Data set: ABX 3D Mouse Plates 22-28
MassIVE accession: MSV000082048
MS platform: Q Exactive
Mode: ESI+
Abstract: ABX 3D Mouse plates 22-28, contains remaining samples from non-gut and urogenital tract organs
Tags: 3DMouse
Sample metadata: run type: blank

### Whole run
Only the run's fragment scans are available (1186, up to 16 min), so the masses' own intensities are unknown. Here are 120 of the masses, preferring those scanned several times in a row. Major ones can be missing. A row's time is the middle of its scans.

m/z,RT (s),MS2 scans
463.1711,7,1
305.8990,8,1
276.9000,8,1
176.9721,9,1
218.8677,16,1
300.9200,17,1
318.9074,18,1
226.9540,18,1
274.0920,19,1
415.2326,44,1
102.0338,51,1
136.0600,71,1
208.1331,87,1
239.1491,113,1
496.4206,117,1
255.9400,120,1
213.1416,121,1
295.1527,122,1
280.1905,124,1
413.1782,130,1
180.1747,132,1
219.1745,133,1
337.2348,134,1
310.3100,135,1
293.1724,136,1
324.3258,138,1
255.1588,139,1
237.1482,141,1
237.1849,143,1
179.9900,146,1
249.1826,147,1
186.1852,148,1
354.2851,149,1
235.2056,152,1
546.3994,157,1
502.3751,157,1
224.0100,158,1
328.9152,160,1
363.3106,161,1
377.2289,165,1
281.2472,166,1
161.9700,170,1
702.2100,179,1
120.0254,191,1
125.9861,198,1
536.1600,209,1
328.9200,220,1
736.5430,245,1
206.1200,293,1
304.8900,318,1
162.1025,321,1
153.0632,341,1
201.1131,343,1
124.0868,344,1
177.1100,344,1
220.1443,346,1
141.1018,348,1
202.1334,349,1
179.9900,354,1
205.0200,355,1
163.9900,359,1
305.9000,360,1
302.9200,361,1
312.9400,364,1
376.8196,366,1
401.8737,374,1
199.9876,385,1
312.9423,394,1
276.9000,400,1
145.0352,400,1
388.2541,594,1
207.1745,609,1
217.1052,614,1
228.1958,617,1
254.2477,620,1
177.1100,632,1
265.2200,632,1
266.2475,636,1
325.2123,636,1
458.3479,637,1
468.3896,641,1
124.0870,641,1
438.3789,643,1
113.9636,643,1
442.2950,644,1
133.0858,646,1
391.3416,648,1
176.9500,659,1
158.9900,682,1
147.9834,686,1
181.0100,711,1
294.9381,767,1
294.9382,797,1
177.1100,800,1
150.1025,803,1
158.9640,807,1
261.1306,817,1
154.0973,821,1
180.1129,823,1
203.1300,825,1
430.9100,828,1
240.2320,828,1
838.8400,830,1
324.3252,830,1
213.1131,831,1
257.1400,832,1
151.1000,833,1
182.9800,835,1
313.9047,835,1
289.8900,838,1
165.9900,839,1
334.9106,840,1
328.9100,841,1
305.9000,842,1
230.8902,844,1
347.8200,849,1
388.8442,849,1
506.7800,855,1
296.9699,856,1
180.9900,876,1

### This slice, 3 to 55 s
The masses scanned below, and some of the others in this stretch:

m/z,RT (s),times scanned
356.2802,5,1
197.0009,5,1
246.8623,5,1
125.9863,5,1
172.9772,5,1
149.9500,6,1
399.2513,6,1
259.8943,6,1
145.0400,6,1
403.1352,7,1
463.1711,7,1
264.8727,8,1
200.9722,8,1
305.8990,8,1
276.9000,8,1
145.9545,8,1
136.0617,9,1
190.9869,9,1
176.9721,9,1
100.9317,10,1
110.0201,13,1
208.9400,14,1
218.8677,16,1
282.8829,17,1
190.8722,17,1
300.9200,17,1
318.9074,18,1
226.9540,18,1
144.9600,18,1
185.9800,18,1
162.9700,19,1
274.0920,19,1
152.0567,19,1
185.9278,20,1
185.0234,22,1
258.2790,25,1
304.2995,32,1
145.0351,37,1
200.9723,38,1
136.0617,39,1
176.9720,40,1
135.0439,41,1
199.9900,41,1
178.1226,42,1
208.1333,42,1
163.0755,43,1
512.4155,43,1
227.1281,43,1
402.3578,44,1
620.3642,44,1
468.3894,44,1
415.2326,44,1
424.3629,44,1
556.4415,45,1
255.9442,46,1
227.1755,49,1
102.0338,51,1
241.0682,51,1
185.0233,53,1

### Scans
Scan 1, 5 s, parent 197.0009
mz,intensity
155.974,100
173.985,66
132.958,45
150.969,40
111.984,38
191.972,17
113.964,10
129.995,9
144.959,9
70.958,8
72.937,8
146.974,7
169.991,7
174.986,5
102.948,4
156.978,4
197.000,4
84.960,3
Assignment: Reads as inorganic or metal-containing ion. Estimated probability 0.80.

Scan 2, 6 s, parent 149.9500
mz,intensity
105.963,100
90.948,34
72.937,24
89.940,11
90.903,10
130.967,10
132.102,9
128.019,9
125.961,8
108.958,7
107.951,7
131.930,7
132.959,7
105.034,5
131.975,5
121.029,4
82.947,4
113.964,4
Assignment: Reads as inorganic or metal-containing ion. Estimated probability 0.65.

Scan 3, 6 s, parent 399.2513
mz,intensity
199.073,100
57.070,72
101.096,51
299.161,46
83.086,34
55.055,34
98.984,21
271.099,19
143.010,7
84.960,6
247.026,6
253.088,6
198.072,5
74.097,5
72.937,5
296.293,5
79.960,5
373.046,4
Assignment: Tri(butoxyethyl)phosphate, CCCCOCCOP(=O)(OCCOCCCC)OCCOCCCC or a close isomer (C18H39O7P, [M+H]+). Estimated probability 0.94. Likely class: Organic phosphoric acids and derivatives.
Peak formulas, by exact mass: m/z 299.161 C12H28O6P+; m/z 199.073 C6H16O5P+; m/z 143.010 C2H8O5P+; m/z 101.096 C6H13O+; m/z 98.984 H4O4P+; m/z 83.086 C6H11+; m/z 57.070 C4H9+; m/z 55.055 C4H7+
Chance of each structure for C18H39O7P [M+H]+: 0.48 Tri(butoxyethyl)phosphate, CCCCOCCOP(=O)(OCCOCCCC)OCCOCCCC; 0.52 other

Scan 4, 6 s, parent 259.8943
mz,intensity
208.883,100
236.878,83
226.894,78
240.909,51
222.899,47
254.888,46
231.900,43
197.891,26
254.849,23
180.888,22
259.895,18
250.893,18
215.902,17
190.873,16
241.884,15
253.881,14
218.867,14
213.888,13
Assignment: Reads as inorganic or metal-containing ion. Estimated probability 0.80.

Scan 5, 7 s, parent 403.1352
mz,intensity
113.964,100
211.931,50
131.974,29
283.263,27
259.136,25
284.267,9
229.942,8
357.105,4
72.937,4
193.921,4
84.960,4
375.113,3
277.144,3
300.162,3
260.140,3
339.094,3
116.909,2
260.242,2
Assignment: Probably not a sample metabolite as such: iron adduct ion, FeC16H31N2O4S+. Estimated probability 0.83.

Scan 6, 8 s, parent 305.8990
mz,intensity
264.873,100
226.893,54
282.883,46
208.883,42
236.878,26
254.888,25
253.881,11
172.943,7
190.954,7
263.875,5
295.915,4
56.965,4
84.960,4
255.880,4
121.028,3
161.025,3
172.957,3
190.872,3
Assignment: Reads as inorganic or metal-containing ion. Estimated probability 0.80.

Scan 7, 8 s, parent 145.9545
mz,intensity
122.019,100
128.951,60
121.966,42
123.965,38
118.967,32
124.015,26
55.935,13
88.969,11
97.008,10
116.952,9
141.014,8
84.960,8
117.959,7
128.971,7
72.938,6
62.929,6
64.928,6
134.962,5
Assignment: Reads as inorganic or metal-containing ion. Estimated probability 0.80.

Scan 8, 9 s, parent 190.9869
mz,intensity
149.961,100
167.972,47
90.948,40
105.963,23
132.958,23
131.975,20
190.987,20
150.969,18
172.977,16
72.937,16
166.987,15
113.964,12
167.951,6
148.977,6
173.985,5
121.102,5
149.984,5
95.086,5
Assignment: Reads as inorganic or metal-containing ion. Estimated probability 0.80.

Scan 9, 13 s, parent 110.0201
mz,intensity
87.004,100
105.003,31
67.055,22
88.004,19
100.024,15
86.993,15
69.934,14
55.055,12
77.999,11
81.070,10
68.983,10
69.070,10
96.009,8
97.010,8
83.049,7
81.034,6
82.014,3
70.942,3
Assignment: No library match. No formula scored well.

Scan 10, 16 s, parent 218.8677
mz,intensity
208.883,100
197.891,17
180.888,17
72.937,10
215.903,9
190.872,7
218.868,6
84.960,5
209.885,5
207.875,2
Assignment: Reads as inorganic or metal-containing ion. Estimated probability 0.80.

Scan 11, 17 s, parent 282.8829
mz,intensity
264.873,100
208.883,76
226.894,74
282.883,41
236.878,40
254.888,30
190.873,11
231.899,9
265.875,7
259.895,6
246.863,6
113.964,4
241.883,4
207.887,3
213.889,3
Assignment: Reads as inorganic or metal-containing ion. Estimated probability 0.80.

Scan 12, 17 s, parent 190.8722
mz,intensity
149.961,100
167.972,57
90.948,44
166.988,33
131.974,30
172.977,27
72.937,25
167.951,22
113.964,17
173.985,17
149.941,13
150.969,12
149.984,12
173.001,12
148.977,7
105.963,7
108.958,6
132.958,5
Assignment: Reads as inorganic or metal-containing ion. Estimated probability 0.65.

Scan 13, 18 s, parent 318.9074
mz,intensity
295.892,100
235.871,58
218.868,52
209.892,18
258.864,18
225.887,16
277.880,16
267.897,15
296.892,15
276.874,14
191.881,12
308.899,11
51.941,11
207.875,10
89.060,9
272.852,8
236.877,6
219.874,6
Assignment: Reads as inorganic or metal-containing ion. Estimated probability 0.65.

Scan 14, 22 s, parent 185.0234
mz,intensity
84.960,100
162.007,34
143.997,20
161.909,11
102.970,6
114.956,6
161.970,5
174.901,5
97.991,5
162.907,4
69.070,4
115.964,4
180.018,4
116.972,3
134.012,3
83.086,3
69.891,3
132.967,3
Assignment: Probably not a sample metabolite as such: calcium adduct ion, CaC5H9N2O3+. Estimated probability 0.93.

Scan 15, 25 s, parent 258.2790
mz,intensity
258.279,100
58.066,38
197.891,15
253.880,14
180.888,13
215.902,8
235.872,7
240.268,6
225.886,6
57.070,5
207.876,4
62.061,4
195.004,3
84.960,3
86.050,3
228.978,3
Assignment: Best ion formula, uncertain: C16H36NO+.

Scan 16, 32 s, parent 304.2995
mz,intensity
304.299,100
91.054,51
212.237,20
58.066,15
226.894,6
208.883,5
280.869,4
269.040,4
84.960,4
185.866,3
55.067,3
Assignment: Benzododecinium, CCCCCCCCCCCC[N+](C)(C)Cc1ccccc1 or a close isomer (C21H38N, [M]+). Estimated probability 0.93.
Peak formulas, by exact mass: m/z 304.299 precursor; m/z 212.237 C14H30N+; m/z 91.054 C7H7+; m/z 58.066 C3H8N+
Chance of each structure for C21H38N [M]+: 0.47 Benzododecinium, CCCCCCCCCCCC[N+](C)(C)Cc1ccccc1; 0.53 other

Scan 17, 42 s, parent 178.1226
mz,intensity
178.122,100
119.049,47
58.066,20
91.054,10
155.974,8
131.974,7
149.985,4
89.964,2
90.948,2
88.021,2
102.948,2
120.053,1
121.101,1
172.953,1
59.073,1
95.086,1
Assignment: The ion is C11H16NO+. Estimated probability 1.00.
Peak formulas, by exact mass: m/z 178.122 precursor; m/z 119.049 C8H7O+; m/z 91.054 C7H7+; m/z 58.066 C3H8N+
Chance of each structure for C11H16NO [M]+: 0.17 (3-formylphenyl)methyl-trimethylazanium, C[N+](C)(C)Cc1cccc(C=O)c1; 0.17 (2-formylphenyl)methyl-trimethylazanium, C[N+](C)(C)Cc1ccccc1C=O; 0.16 trimethyl(phenacyl)azanium, C[N+](C)(C)CC(=O)c1ccccc1; 0.04 (4-formylphenyl)methyl-trimethylazanium, C[N+](C)(C)Cc1ccc(C=O)cc1; 0.46 other

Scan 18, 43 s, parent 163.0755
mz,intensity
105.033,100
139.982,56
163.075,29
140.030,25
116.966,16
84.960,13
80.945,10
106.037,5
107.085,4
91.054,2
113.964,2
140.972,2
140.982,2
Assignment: The ion is C10H11O2+.

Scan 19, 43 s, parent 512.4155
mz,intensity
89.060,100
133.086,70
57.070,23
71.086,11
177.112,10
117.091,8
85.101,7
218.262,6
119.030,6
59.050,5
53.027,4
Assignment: [M+NH4]+ of C26H54O8; probably Dodecylheptaglycol, CCCCCCCCCCCCOCCOCCOCCOCCOCCOCCOCCO or a near isomer. Estimated probability 0.72. Likely class: Organooxygen compounds.
Peak formulas, by exact mass: m/z 177.112 C8H17O4+; m/z 133.086 C6H13O3+; m/z 117.091 C6H13O2+; m/z 89.060 C4H9O2+; m/z 85.101 C6H13+; m/z 71.086 C5H11+; m/z 59.050 C3H7O+; m/z 57.070 C4H9+

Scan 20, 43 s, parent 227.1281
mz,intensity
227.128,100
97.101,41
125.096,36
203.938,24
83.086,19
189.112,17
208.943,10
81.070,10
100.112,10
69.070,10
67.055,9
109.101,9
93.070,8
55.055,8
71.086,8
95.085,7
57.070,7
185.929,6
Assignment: Best ion formula, uncertain: C12H19O4+. Possibly formed in the source. Estimated probability 0.64.
Peak formulas, by exact mass: m/z 227.128 precursor; m/z 189.112 C9H17O4+; m/z 125.096 C8H13O+; m/z 109.101 C8H13+; m/z 97.101 C7H13+; m/z 95.085 C7H11+; m/z 93.070 C7H9+; m/z 83.086 C6H11+; m/z 81.070 C6H9+; m/z 71.086 C5H11+; m/z 69.070 C5H9+; m/z 67.055 C5H7+; m/z 57.070 C4H9+; m/z 55.055 C4H7+

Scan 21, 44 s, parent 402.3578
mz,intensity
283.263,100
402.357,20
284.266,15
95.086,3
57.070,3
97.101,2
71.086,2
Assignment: [M]+ of C23H48NO4; a weak lead is 2-hexadecanoyloxyethyl-bis(2-hydroxyethyl)-methylazanium, CCCCCCCCCCCCCCCC(=O)OCC[N+](C)(CCO)CCO or something close to it. Estimated probability 0.51.
Peak formulas, by exact mass: m/z 402.357 precursor; m/z 283.263 C18H35O2+
Chance of each structure: 0.40 2-hexadecanoyloxyethyl-bis(2-hydroxyethyl)-methylazanium, CCCCCCCCCCCCCCCC(=O)OCC[N+](C)(CCO)CCO as [M]+; 0.05 2-[2-[2-(methylamino)ethoxy]ethoxy]ethyl hexadecanoate, CCCCCCCCCCCCCCCC(=O)OCCOCCOCCNC as [M+H]+; 0.55 other

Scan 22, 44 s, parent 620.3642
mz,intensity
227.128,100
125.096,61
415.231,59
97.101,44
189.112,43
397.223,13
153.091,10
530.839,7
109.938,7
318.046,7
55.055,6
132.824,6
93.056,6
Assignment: Best ion formula, uncertain: C30H54NO12+.
Peak formulas, by exact mass: m/z 415.231 C21H35O8+; m/z 397.223 C21H33O7+; m/z 318.046 C11H12NO10+; m/z 227.128 C12H19O4+; m/z 189.112 C9H17O4+; m/z 153.091 C9H13O2+; m/z 125.096 C8H13O+; m/z 97.101 C7H13+; m/z 55.055 C4H7+

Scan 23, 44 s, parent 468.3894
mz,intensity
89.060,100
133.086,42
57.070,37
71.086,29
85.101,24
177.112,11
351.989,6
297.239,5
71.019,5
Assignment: [M+NH4]+ of C24H50O7; a weak lead is Hexaethylene glycol monododecyl ether, CCCCCCCCCCCCOCCOCCOCCOCCOCCOCCO or something close to it. Estimated probability 0.52. Likely class: Organooxygen compounds.
Peak formulas, by exact mass: m/z 85.101 C6H13+; m/z 71.086 C5H11+; m/z 57.070 C4H9+
Chance of each structure for C24H50O7 [M+NH4]+: 0.34 Hexaethylene glycol monododecyl ether, CCCCCCCCCCCCOCCOCCOCCOCCOCCOCCO; 0.66 other

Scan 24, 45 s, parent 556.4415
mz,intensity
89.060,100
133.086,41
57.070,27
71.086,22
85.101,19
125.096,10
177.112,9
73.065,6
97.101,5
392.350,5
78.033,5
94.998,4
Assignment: [M+NH4]+ of C28H58O9; a weak lead is Octaethylene glycol monododecyl ether, CCCCCCCCCCCCOCCOCCOCCOCCOCCOCCOCCOCCO or something close to it. Estimated probability 0.53.
Peak formulas, by exact mass: m/z 177.112 C8H17O4+; m/z 133.086 C6H13O3+; m/z 125.096 C8H13O+; m/z 97.101 C7H13+; m/z 89.060 C4H9O2+; m/z 85.101 C6H13+; m/z 73.065 C4H9O+; m/z 71.086 C5H11+; m/z 57.070 C4H9+
Chance of each structure for C28H58O9 [M+NH4]+: 0.43 Octaethylene glycol monododecyl ether, CCCCCCCCCCCCOCCOCCOCCOCCOCCOCCOCCOCCO; 0.57 other

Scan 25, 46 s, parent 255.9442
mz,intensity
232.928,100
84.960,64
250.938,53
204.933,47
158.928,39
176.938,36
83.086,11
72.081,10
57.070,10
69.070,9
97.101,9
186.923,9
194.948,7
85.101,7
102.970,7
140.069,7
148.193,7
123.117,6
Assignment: Reads as inorganic or metal-containing ion. Estimated probability 0.80.

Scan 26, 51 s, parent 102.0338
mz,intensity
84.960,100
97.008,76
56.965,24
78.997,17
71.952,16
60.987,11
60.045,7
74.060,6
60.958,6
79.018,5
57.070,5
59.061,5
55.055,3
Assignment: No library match. No formula scored well.

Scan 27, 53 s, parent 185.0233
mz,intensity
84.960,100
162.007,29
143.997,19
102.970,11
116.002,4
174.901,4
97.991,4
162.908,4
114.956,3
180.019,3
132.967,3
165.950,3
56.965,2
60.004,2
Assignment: Probably not a sample metabolite as such: calcium adduct ion, CaC5H9N2O3+. Estimated probability 0.93.

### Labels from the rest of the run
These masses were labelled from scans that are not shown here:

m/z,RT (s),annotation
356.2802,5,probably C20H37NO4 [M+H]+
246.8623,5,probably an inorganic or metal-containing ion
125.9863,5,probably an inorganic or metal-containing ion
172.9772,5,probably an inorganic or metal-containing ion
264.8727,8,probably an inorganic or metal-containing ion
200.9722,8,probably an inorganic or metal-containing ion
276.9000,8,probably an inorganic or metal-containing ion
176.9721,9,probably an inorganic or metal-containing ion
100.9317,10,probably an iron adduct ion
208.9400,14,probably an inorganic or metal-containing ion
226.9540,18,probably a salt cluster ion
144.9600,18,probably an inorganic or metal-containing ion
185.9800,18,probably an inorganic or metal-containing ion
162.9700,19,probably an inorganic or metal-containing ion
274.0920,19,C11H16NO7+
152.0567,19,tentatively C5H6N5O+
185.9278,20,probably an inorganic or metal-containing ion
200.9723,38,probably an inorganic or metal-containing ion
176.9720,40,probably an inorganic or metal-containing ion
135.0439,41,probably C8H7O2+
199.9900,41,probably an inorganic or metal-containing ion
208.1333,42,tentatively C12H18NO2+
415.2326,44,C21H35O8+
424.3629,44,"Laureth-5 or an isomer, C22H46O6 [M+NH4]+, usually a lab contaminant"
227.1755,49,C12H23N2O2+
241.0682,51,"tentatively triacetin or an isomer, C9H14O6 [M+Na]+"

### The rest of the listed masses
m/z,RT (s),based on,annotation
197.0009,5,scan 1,probably an inorganic or metal-containing ion
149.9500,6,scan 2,probably an inorganic or metal-containing ion
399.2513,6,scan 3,"Tri(butoxyethyl)phosphate or an isomer, C18H39O7P [M+H]+, usually a lab contaminant"
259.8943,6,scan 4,probably an inorganic or metal-containing ion
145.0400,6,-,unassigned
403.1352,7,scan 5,probably an iron adduct ion
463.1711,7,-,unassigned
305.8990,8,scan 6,probably an inorganic or metal-containing ion
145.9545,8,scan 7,probably an inorganic or metal-containing ion
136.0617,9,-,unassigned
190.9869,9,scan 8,probably an inorganic or metal-containing ion
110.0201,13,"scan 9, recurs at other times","unassigned (perhaps background, or a peak's tail)"
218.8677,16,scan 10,probably an inorganic or metal-containing ion
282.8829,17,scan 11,probably an inorganic or metal-containing ion
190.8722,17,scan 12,probably an inorganic or metal-containing ion
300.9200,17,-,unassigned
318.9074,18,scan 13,probably an inorganic or metal-containing ion
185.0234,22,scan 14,probably a calcium adduct ion
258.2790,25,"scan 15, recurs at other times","tentatively C16H36NO+ (perhaps background, or a peak's tail)"
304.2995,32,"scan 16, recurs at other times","Benzododecinium or an isomer, C21H38N [M]+, usually a lab contaminant (perhaps background, or a peak's tail)"
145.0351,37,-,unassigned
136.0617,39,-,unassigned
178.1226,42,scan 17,C11H16NO+
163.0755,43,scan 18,probably C10H11O2+
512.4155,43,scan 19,"likely Dodecylheptaglycol or an isomer, C26H54O8 [M+NH4]+, usually a lab contaminant"
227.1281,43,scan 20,tentatively C12H19O4+
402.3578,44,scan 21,"tentatively 2-hexadecanoyloxyethyl-bis(2-hydroxyethyl)-methylazanium or an isomer, C23H48NO4 [M]+, usually a lab contaminant"
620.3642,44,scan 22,tentatively C30H54NO12+
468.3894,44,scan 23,"tentatively Hexaethylene glycol monododecyl ether or an isomer, C24H50O7 [M+NH4]+, usually a lab contaminant"
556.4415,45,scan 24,"tentatively Octaethylene glycol monododecyl ether or an isomer, C28H58O9 [M+NH4]+, usually a lab contaminant"
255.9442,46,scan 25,probably an inorganic or metal-containing ion
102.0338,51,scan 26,unassigned
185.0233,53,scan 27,probably a calcium adduct ion